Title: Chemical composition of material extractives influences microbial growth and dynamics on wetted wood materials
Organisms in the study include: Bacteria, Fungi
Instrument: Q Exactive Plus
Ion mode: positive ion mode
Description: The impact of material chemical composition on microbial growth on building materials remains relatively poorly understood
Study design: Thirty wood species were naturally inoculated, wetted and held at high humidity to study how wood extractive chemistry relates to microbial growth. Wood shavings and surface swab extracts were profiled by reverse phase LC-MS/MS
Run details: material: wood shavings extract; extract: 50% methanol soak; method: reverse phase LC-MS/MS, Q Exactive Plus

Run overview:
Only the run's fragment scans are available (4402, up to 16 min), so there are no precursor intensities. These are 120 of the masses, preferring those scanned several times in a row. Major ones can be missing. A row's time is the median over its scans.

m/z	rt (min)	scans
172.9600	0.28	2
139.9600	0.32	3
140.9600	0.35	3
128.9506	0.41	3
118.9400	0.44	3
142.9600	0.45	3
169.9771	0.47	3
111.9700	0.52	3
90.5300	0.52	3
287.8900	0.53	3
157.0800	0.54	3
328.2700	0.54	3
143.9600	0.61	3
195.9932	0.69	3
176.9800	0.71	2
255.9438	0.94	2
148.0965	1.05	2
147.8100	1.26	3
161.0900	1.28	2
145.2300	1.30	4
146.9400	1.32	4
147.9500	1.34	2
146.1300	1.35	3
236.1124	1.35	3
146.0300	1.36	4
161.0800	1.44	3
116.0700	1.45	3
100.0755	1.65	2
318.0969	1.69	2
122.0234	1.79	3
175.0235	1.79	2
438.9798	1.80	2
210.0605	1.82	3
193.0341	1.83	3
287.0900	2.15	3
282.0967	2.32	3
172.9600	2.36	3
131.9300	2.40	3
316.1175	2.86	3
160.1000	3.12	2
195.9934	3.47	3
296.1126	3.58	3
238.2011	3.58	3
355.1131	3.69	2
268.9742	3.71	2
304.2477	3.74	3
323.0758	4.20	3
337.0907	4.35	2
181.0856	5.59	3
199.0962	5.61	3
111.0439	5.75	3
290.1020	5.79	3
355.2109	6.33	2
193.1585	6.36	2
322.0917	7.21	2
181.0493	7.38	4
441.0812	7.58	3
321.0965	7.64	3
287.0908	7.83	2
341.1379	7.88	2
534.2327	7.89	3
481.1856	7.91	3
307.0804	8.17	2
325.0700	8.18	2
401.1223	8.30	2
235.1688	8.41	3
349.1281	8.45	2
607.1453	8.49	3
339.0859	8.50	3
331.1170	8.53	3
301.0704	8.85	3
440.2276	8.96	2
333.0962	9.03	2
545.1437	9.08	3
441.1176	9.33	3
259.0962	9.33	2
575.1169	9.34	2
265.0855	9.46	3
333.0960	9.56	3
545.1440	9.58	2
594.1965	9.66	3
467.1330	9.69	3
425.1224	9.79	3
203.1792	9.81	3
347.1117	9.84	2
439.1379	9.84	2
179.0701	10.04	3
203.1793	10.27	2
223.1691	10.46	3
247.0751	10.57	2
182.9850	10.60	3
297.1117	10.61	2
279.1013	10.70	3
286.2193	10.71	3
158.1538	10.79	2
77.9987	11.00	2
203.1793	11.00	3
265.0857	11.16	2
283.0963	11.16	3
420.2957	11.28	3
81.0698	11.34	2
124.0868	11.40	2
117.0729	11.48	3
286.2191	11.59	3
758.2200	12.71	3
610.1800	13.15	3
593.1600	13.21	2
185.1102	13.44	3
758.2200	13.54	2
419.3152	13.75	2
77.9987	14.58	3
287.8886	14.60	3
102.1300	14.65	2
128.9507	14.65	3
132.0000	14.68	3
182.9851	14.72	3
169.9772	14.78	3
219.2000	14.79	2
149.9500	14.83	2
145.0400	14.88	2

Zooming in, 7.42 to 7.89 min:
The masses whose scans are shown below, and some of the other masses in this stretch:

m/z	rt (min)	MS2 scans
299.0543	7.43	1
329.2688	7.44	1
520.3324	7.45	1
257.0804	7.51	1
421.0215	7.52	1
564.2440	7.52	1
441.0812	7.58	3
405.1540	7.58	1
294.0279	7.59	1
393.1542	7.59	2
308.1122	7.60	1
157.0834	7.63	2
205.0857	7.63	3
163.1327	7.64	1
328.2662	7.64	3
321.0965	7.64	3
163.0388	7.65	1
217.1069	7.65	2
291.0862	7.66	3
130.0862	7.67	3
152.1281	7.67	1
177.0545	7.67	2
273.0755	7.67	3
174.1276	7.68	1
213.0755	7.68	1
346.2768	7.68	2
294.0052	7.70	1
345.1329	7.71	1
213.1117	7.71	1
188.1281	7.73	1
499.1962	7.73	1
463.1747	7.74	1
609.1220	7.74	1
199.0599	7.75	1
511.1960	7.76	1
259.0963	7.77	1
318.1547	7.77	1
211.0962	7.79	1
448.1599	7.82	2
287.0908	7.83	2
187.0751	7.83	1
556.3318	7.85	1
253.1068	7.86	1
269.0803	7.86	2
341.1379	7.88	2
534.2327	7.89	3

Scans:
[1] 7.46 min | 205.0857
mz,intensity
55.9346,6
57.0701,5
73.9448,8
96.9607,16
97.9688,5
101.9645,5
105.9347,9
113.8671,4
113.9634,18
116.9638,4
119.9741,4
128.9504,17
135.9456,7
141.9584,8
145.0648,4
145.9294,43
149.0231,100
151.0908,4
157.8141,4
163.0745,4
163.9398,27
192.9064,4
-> [M+H-H2O]+ of C12H14O4; a weak lead is Monobutyl phthalate, CCCCOC(=O)c1ccccc1C(=O)O or something close to it. Some main peaks are unassigned, so the spectrum may be mixed.

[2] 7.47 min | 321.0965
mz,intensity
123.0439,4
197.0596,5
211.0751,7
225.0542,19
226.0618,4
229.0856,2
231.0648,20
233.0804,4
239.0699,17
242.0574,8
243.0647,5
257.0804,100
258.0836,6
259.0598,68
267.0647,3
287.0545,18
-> Likely formula C16H16O7 ([M+H]+, ion C16H17O7+). Confidence 0.98.
Annotated peaks:
- 287.0545 = C15H11O6+
- 259.0598 = C14H11O5+ (C2H6O2 lost)
- 257.0804 = C15H13O4+ (CH2O2 + H2O lost)
- 243.0647 = C14H11O4+ (C2H6O3 lost)
- 239.0699 = C15H11O3+
- 231.0648 = C13H11O4+ (C3H6O3 lost)
- 225.0542 = C14H9O3+
- 211.0751 = C14H11O2+
- 197.0596 = C13H9O2+
- 123.0439 = C7H7O2+

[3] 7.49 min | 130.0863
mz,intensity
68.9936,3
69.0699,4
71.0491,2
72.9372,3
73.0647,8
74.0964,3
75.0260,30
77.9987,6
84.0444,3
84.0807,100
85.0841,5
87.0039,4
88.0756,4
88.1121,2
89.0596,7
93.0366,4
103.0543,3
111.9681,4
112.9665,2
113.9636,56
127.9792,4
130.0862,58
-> Likely formula C6H11NO2 ([M+H]+, ion C6H12NO2+). Confidence 0.97.
Candidates for C6H11NO2 [M+H]+, with the chance of each:
- Pipecolic acid, O=C(O)C1CCCCN1 0.11
- cycloleucine, NC1(C(=O)O)CCCC1 0.04
- none of these 0.85
Annotated peaks:
- 130.0862 = C6H12NO2+ precursor
- 89.0596 = C4H9O2+ (C2H3N lost)
- 84.0807 = C5H10N+ (CH2O2 lost)
- 73.0647 = C4H9O+ (C2H3NO lost)

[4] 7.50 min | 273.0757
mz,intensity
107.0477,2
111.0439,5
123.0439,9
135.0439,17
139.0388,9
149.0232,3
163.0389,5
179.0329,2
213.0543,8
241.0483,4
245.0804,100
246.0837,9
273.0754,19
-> Likely formula C15H12O5 ([M+H]+, ion C15H13O5+). Confidence 0.89.
Annotated peaks:
- 273.0754 = C15H13O5+ precursor
- 245.0804 = C14H13O4+ (CO lost)
- 213.0543 = C13H9O3+ (C2H4O2 lost)
- 163.0389 = C9H7O3+
- 139.0388 = C7H7O3+
- 135.0439 = C8H7O2+
- 123.0439 = C7H7O2+
- 111.0439 = C6H7O2+

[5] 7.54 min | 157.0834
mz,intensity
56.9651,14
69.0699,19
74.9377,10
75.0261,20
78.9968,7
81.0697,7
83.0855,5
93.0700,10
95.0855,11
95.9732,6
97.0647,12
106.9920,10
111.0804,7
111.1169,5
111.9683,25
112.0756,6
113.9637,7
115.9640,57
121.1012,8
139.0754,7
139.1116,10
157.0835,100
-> Composition C6H14NaO3+; not identified further. This ion alone may not settle the call. Some main peaks are unassigned, so the spectrum may be mixed.

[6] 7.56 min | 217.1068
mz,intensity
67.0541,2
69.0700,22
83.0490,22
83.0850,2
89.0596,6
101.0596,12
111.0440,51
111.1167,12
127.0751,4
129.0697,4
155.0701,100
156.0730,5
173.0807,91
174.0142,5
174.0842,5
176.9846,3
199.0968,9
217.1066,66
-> Composition C10H17O5+; not identified further. Confidence 0.99.
Annotated peaks:
- 217.1066 = C10H17O5+ precursor
- 199.0968 = C10H15O4+ (H2O lost)
- 173.0807 = C8H13O4+ (C2H4O lost)
- 155.0701 = C8H11O3+ (C2H6O2 lost)
- 111.1167 = C8H15+
- 111.0440 = C6H7O2+
- 101.0596 = C5H9O2+
- 89.0596 = C4H9O2+
- 83.0490 = C5H7O+
- 69.0700 = C5H9+

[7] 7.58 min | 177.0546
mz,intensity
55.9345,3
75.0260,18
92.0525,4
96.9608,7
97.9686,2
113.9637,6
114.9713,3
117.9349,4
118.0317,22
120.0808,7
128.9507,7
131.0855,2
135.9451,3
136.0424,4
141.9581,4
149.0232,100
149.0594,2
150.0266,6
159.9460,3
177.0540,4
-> Likely Monoethyl phthalate, CCOC(=O)c1ccccc1C(=O)O or a close isomer (C10H10O4, [M+H-H2O]+). Confidence 0.75.
Candidates for C10H10O4 [M+H-H2O]+, with the chance of each:
- Monoethyl phthalate, CCOC(=O)c1ccccc1C(=O)O 0.50
- none of these 0.50
Annotated peaks:
- 177.0540 = C10H9O3+ precursor
- 149.0232 = C8H5O3+ (C2H4 lost)

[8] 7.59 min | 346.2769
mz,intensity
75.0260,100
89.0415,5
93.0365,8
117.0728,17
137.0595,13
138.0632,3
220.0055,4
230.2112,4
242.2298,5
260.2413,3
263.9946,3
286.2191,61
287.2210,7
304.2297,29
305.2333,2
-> Losses from the precursor: C3H6 to 304.2297. Tentative formulas, best first: C19H40NO2S+, score 0.22.

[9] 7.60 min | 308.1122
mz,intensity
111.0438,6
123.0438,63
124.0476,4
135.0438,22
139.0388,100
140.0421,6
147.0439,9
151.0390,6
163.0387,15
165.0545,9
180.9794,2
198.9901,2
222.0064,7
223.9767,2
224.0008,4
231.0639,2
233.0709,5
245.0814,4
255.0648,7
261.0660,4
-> [M+NH4]+ of C15H14O6; best candidate, uncertain: epicatechin, Oc1cc(O)c2c(c1)OC(c1ccc(O)c(O)c1)C(O)C2. Confidence 0.67.
Candidates for C15H14O6 [M+NH4]+, with the chance of each:
- epicatechin, Oc1cc(O)c2c(c1)OC(c1ccc(O)c(O)c1)C(O)C2 0.67
- Oc1cc(O)c(CC2OC2c2ccc(O)c(O)c2)c(O)c1 0.07
- Mesquitol, Oc1ccc(C2Oc3c(ccc(O)c3O)CC2O)cc1O 0.03
- none of these 0.23
Annotated peaks:
- 255.0648 = C15H11O4+ (2 H2O + NH3 lost)
- 245.0814 = C14H13O4+ (CH5NO2 lost)
- 165.0545 = C9H9O3+
- 163.0387 = C9H7O3+
- 151.0390 = C8H7O3+
- 147.0439 = C9H7O2+
- 139.0388 = C7H7O3+
- 135.0438 = C8H7O2+
- 123.0438 = C7H7O2+
- 111.0438 = C6H7O2+

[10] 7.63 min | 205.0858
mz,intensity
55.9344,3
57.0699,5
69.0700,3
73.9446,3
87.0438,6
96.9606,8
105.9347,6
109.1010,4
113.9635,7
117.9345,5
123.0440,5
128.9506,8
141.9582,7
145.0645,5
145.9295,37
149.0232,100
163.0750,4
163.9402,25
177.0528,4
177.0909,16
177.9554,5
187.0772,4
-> [M+H-H2O]+ of C12H14O4; a weak lead is Monobutyl phthalate, CCCCOC(=O)c1ccccc1C(=O)O or something close to it. Confidence 0.65.
Candidates for C12H14O4 [M+H-H2O]+, with the chance of each:
- Monobutyl phthalate, CCCCOC(=O)c1ccccc1C(=O)O 0.26
- none of these 0.74
Annotated peaks:
- 177.0909 = C11H13O2+ (CO lost)
- 149.0232 = C8H5O3+ (C4H8 lost)
- 145.0645 = C10H9O+ (C2H4O2 lost)
- 123.0440 = C7H7O2+ (C5H6O lost)
- 87.0438 = C4H7O2+
- 57.0699 = C4H9+

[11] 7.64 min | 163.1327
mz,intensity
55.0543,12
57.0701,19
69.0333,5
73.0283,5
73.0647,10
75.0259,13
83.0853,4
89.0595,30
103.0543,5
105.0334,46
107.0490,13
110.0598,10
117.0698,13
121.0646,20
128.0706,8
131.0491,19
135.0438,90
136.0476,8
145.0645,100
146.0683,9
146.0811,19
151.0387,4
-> Likely formula C8H18O3 ([M+H]+, ion C8H19O3+). Some main peaks are unassigned, so the spectrum may be mixed.

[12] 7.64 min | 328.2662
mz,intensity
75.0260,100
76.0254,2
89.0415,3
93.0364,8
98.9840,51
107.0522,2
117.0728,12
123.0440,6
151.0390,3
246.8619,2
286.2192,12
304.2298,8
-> Losses from the precursor: C3H6 to 286.2192. By mass alone: 123.0440 C7H7O2+.

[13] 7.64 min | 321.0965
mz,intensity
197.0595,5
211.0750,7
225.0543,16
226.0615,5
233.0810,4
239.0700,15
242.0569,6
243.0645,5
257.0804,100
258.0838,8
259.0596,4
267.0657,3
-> Likely formula C16H16O7 ([M+H]+, ion C16H17O7+). Confidence 0.99.
Annotated peaks:
- 259.0596 = C14H11O5+ (C2H6O2 lost)
- 257.0804 = C15H13O4+ (CH2O2 + H2O lost)
- 243.0645 = C14H11O4+ (C2H6O3 lost)
- 239.0700 = C15H11O3+
- 225.0543 = C14H9O3+
- 211.0750 = C14H11O2+
- 197.0595 = C13H9O2+

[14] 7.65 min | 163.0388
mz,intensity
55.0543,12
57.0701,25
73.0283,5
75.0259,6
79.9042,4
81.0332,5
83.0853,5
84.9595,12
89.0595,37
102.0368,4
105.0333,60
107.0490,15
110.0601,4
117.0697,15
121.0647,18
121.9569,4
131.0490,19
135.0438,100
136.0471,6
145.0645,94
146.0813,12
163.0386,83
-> Composition C9H7O3+; not identified further.

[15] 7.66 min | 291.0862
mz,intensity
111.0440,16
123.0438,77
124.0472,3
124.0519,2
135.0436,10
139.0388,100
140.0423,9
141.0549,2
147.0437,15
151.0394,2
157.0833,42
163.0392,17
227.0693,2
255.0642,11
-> Elutes with scan 9, and the two masses fit one molecule, C15H14O6, as [M+NH4]+ there and [M+H]+ here. That would make the ion C15H15O6+.
Annotated peaks:
- 255.0642 = C15H11O4+ (2 H2O lost)
- 163.0392 = C9H7O3+
- 147.0437 = C9H7O2+
- 139.0388 = C7H7O3+
- 135.0436 = C8H7O2+
- 123.0438 = C7H7O2+
- 111.0440 = C6H7O2+

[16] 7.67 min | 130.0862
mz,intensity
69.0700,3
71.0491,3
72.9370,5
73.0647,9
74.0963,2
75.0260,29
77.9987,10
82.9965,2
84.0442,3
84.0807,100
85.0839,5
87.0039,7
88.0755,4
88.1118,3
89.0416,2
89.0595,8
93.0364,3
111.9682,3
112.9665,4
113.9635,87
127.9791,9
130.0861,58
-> Likely formula C6H11NO2 ([M+H]+, ion C6H12NO2+).

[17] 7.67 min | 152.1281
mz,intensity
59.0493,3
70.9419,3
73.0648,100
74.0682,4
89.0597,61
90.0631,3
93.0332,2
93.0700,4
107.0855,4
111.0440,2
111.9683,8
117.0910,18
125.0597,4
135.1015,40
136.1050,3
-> [M+NH4]+ of C6H14O3; best candidate, uncertain: 2-(2-Ethoxyethoxy)ethanol, CCOCCOCCO. Confidence 0.50.
Candidates for C6H14O3 [M+NH4]+, with the chance of each:
- 2-(2-Ethoxyethoxy)ethanol, CCOCCOCCO 0.50
- none of these 0.50
Annotated peaks:
- 135.1015 = C6H15O3+ (NH3 lost)
- 117.0910 = C6H13O2+ (H2O + NH3 lost)
- 89.0597 = C4H9O2+
- 73.0648 = C4H9O+

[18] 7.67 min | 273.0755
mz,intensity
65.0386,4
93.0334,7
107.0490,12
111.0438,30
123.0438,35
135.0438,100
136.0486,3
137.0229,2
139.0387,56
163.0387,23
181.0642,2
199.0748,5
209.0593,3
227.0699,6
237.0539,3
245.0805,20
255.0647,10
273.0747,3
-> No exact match. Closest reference: Dihydrodaidzein, O=C1c2ccc(O)cc2OCC1c1ccc(O)cc1 ([M+H]+ 257.0808), shifted by +15.9949 (+O). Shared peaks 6, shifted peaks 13. So [M+H]+ of C15H12O5. Most simply an extra oxygen (hydroxylated or oxidized form), position undetermined. Treat the relationship as a lead only.
Annotated peaks:
- 273.0747 = C15H13O5+ precursor
- 255.0647 = C15H11O4+ (H2O lost)
- 245.0805 = C14H13O4+ (CO lost)
- 227.0699 = C14H11O3+ (CH2O2 lost)
- 209.0593 = C14H9O2+ (CH2O2 + H2O lost)
- 199.0748 = C13H11O2+ (C2H2O3 lost)
- 181.0642 = C13H9O+ (C2H4O4 lost)
- 163.0387 = C9H7O3+
- 139.0387 = C7H7O3+
- 137.0229 = C7H5O3+
- 135.0438 = C8H7O2+
- 123.0438 = C7H7O2+
- 111.0438 = C6H7O2+
- 107.0490 = C7H7O+
- 93.0334 = C6H5O+

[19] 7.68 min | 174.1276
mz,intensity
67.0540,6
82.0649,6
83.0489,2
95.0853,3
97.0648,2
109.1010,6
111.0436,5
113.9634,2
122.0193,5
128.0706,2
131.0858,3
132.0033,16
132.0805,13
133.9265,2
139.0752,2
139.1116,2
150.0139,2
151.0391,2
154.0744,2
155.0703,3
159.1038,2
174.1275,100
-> Ion formula probably C12H16N+. The call may need more than this one scan.

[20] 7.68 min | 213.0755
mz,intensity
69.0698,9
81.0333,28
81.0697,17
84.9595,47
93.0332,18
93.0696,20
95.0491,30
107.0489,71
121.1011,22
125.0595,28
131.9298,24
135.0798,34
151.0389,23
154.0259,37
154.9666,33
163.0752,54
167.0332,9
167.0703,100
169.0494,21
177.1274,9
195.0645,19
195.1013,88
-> Likely formula C10H12O5 ([M+H]+, ion C10H13O5+). Confidence 0.98.
Annotated peaks:
- 195.0645 = C10H11O4+ (H2O lost)
- 169.0494 = C8H9O4+ (C2H4O lost)
- 167.0703 = C9H11O3+ (CH2O2 lost)
- 167.0332 = C8H7O4+ (C2H6O lost)
- 154.0259 = C7H6O4+•
- 151.0389 = C8H7O3+ (C2H6O2 lost)
- 135.0798 = C9H11O+ (CH2O4 lost)
- 125.0595 = C7H9O2+ (C3H4O3 lost)
- 107.0489 = C7H7O+
- 95.0491 = C6H7O+
- 93.0696 = C7H9+
- 93.0332 = C6H5O+
- 81.0697 = C6H9+
- 81.0333 = C5H5O+
- 69.0698 = C5H9+

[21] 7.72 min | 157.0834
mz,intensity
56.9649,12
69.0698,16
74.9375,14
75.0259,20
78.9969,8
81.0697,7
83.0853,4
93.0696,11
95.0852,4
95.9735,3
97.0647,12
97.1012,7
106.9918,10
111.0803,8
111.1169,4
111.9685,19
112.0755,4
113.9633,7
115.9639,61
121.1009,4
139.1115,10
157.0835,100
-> Composition C6H14NaO3+; not identified further. This ion alone may not settle the call. Some main peaks are unassigned, so the spectrum may be mixed.

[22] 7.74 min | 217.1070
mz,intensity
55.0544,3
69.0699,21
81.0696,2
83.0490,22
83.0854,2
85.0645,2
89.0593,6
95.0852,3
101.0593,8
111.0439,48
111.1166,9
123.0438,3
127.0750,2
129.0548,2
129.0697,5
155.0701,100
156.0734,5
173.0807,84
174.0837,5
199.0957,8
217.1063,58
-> Composition C10H17O5+; not identified further. Confidence 0.99.
Annotated peaks:
- 217.1063 = C10H17O5+ precursor
- 199.0957 = C10H15O4+ (H2O lost)
- 173.0807 = C8H13O4+ (C2H4O lost)
- 155.0701 = C8H11O3+ (C2H6O2 lost)
- 111.1166 = C8H15+
- 111.0439 = C6H7O2+
- 101.0593 = C5H9O2+
- 89.0593 = C4H9O2+
- 83.0490 = C5H7O+
- 69.0699 = C5H9+

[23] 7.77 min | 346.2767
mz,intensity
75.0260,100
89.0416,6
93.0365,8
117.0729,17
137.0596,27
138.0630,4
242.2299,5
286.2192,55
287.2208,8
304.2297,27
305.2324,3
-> Ion C19H40NO2S+; neutral C19H39NO2S, RDBE 1; structure open.
Annotated peaks:
- 304.2297 = C16H34NO2S+ (C3H6 lost)
- 286.2192 = C16H32NOS+ (C3H8O lost)
- 117.0729 = C6H13S+
- 93.0365 = C3H9OS+
- 89.0416 = C4H9S+
- 75.0260 = C3H7S+

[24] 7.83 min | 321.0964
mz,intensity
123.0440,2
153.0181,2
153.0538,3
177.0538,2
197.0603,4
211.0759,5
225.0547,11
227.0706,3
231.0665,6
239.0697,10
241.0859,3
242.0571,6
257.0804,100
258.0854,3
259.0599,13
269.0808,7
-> Likely formula C16H16O7 ([M+H]+, ion C16H17O7+). Confidence 0.98. Class: Anthracenes.
Annotated peaks:
- 259.0599 = C14H11O5+ (C2H6O2 lost)
- 257.0804 = C15H13O4+ (CH2O2 + H2O lost)
- 239.0697 = C15H11O3+
- 225.0547 = C14H9O3+
- 211.0759 = C14H11O2+

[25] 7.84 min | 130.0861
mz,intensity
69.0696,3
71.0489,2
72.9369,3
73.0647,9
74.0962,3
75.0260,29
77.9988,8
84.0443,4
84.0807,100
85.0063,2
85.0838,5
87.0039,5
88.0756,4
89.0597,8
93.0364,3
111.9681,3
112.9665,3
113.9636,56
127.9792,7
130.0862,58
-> Likely formula C6H11NO2 ([M+H]+, ion C6H12NO2+). Confidence 0.97.
Candidates for C6H11NO2 [M+H]+, with the chance of each:
- Pipecolic acid, O=C(O)C1CCCCN1 0.11
- cycloleucine, NC1(C(=O)O)CCCC1 0.04
- none of these 0.85
Annotated peaks:
- 130.0862 = C6H12NO2+ precursor
- 89.0597 = C4H9O2+ (C2H3N lost)
- 88.0756 = C4H10NO+ (C2H2O lost)
- 84.0807 = C5H10N+ (CH2O2 lost)
- 73.0647 = C4H9O+ (C2H3NO lost)

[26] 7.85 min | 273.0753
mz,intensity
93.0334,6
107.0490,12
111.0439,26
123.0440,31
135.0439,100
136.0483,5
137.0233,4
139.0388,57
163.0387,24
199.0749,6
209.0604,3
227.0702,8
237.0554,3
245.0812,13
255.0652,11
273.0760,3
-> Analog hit: Dihydrodaidzein | O=C1c2ccc(O)cc2OCC1c1ccc(O)cc1 | [M+H]+ | delta +15.9949 | +O. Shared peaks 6, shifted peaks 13. Formula C15H12O5, [M+H]+. Likely change: an extra oxygen (hydroxylated or oxidized form). The link is tentative.
Annotated peaks:
- 273.0760 = C15H13O5+ precursor
- 255.0652 = C15H11O4+ (H2O lost)
- 245.0812 = C14H13O4+ (CO lost)
- 227.0702 = C14H11O3+ (CH2O2 lost)
- 209.0604 = C14H9O2+ (CH2O2 + H2O lost)
- 199.0749 = C13H11O2+ (C2H2O3 lost)
- 163.0387 = C9H7O3+
- 139.0388 = C7H7O3+
- 137.0233 = C7H5O3+
- 135.0439 = C8H7O2+
- 123.0440 = C7H7O2+
- 111.0439 = C6H7O2+
- 107.0490 = C7H7O+
- 93.0334 = C6H5O+

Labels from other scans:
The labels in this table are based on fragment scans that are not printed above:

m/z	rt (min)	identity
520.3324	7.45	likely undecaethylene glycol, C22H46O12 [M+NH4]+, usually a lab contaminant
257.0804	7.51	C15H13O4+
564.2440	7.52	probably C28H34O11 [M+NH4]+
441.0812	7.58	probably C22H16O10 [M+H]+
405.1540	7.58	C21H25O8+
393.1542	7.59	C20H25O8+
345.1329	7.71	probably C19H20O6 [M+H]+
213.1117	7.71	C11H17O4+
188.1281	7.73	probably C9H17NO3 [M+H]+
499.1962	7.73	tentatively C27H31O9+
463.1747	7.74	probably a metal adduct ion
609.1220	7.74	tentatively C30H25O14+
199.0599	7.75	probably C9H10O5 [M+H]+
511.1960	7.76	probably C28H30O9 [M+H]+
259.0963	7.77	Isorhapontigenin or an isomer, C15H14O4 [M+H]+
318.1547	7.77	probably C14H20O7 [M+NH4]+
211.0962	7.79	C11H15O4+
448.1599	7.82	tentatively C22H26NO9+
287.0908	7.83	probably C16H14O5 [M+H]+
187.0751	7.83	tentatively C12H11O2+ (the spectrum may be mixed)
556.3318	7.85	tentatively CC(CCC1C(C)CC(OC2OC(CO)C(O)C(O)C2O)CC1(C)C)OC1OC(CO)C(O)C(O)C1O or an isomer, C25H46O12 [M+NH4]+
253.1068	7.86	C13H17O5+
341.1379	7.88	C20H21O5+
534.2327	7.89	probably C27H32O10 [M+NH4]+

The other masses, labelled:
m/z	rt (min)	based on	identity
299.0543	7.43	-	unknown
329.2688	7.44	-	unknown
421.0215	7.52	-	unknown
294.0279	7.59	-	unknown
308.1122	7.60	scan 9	tentatively epicatechin, C15H14O6 [M+NH4]+
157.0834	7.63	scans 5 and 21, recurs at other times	probably C6H14NaO3+ (the spectrum may be mixed) (perhaps background, or a peak's tail)
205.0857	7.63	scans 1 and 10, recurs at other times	tentatively Monobutyl phthalate or an isomer, C12H14O4 [M+H-H2O]+ (the spectrum may be mixed), usually a lab contaminant (perhaps background, or a peak's tail)
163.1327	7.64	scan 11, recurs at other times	probably C8H18O3 [M+H]+ (the spectrum may be mixed) (perhaps background, or a peak's tail)
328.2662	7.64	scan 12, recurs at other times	unknown (perhaps background, or a peak's tail)
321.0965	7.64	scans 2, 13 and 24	probably C16H16O7 [M+H]+
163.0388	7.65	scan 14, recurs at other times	probably C9H7O3+ (perhaps background, or a peak's tail)
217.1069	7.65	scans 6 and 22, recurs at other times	C10H17O5+ (perhaps background, or a peak's tail)
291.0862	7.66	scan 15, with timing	probably [M+H]+ of the molecule that gives 308.1122 (tentatively epicatechin)
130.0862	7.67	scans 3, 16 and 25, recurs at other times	probably C6H11NO2 [M+H]+ (perhaps background, or a peak's tail)
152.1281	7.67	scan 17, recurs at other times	tentatively 2-(2-Ethoxyethoxy)ethanol, C6H14O3 [M+NH4]+, usually a lab contaminant (perhaps background, or a peak's tail)
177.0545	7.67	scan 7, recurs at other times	likely Monoethyl phthalate or an isomer, C10H10O4 [M+H-H2O]+, usually a lab contaminant (perhaps background, or a peak's tail)
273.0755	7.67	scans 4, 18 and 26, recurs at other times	probably C15H12O5 [M+H]+ (perhaps background, or a peak's tail)
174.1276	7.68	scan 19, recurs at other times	tentatively C12H16N+ (perhaps background, or a peak's tail)
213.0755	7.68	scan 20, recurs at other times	probably C10H12O5 [M+H]+ (perhaps background, or a peak's tail)
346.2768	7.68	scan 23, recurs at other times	C19H40NO2S+ (perhaps background, or a peak's tail)
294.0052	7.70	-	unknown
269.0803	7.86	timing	probably [M+H-H2O]+ of the molecule that gives 287.0908 (C16H14O5)

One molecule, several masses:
- At 7.60 min, 2 masses probably come from one molecule, tentatively epicatechin (C15H14O6): 308.1122 [M+NH4]+ and 291.0862 [M+H]+.
- At 7.83 min, 2 masses probably come from one molecule, C16H14O5: 287.0908 [M+H]+ and 269.0803 [M+H-H2O]+.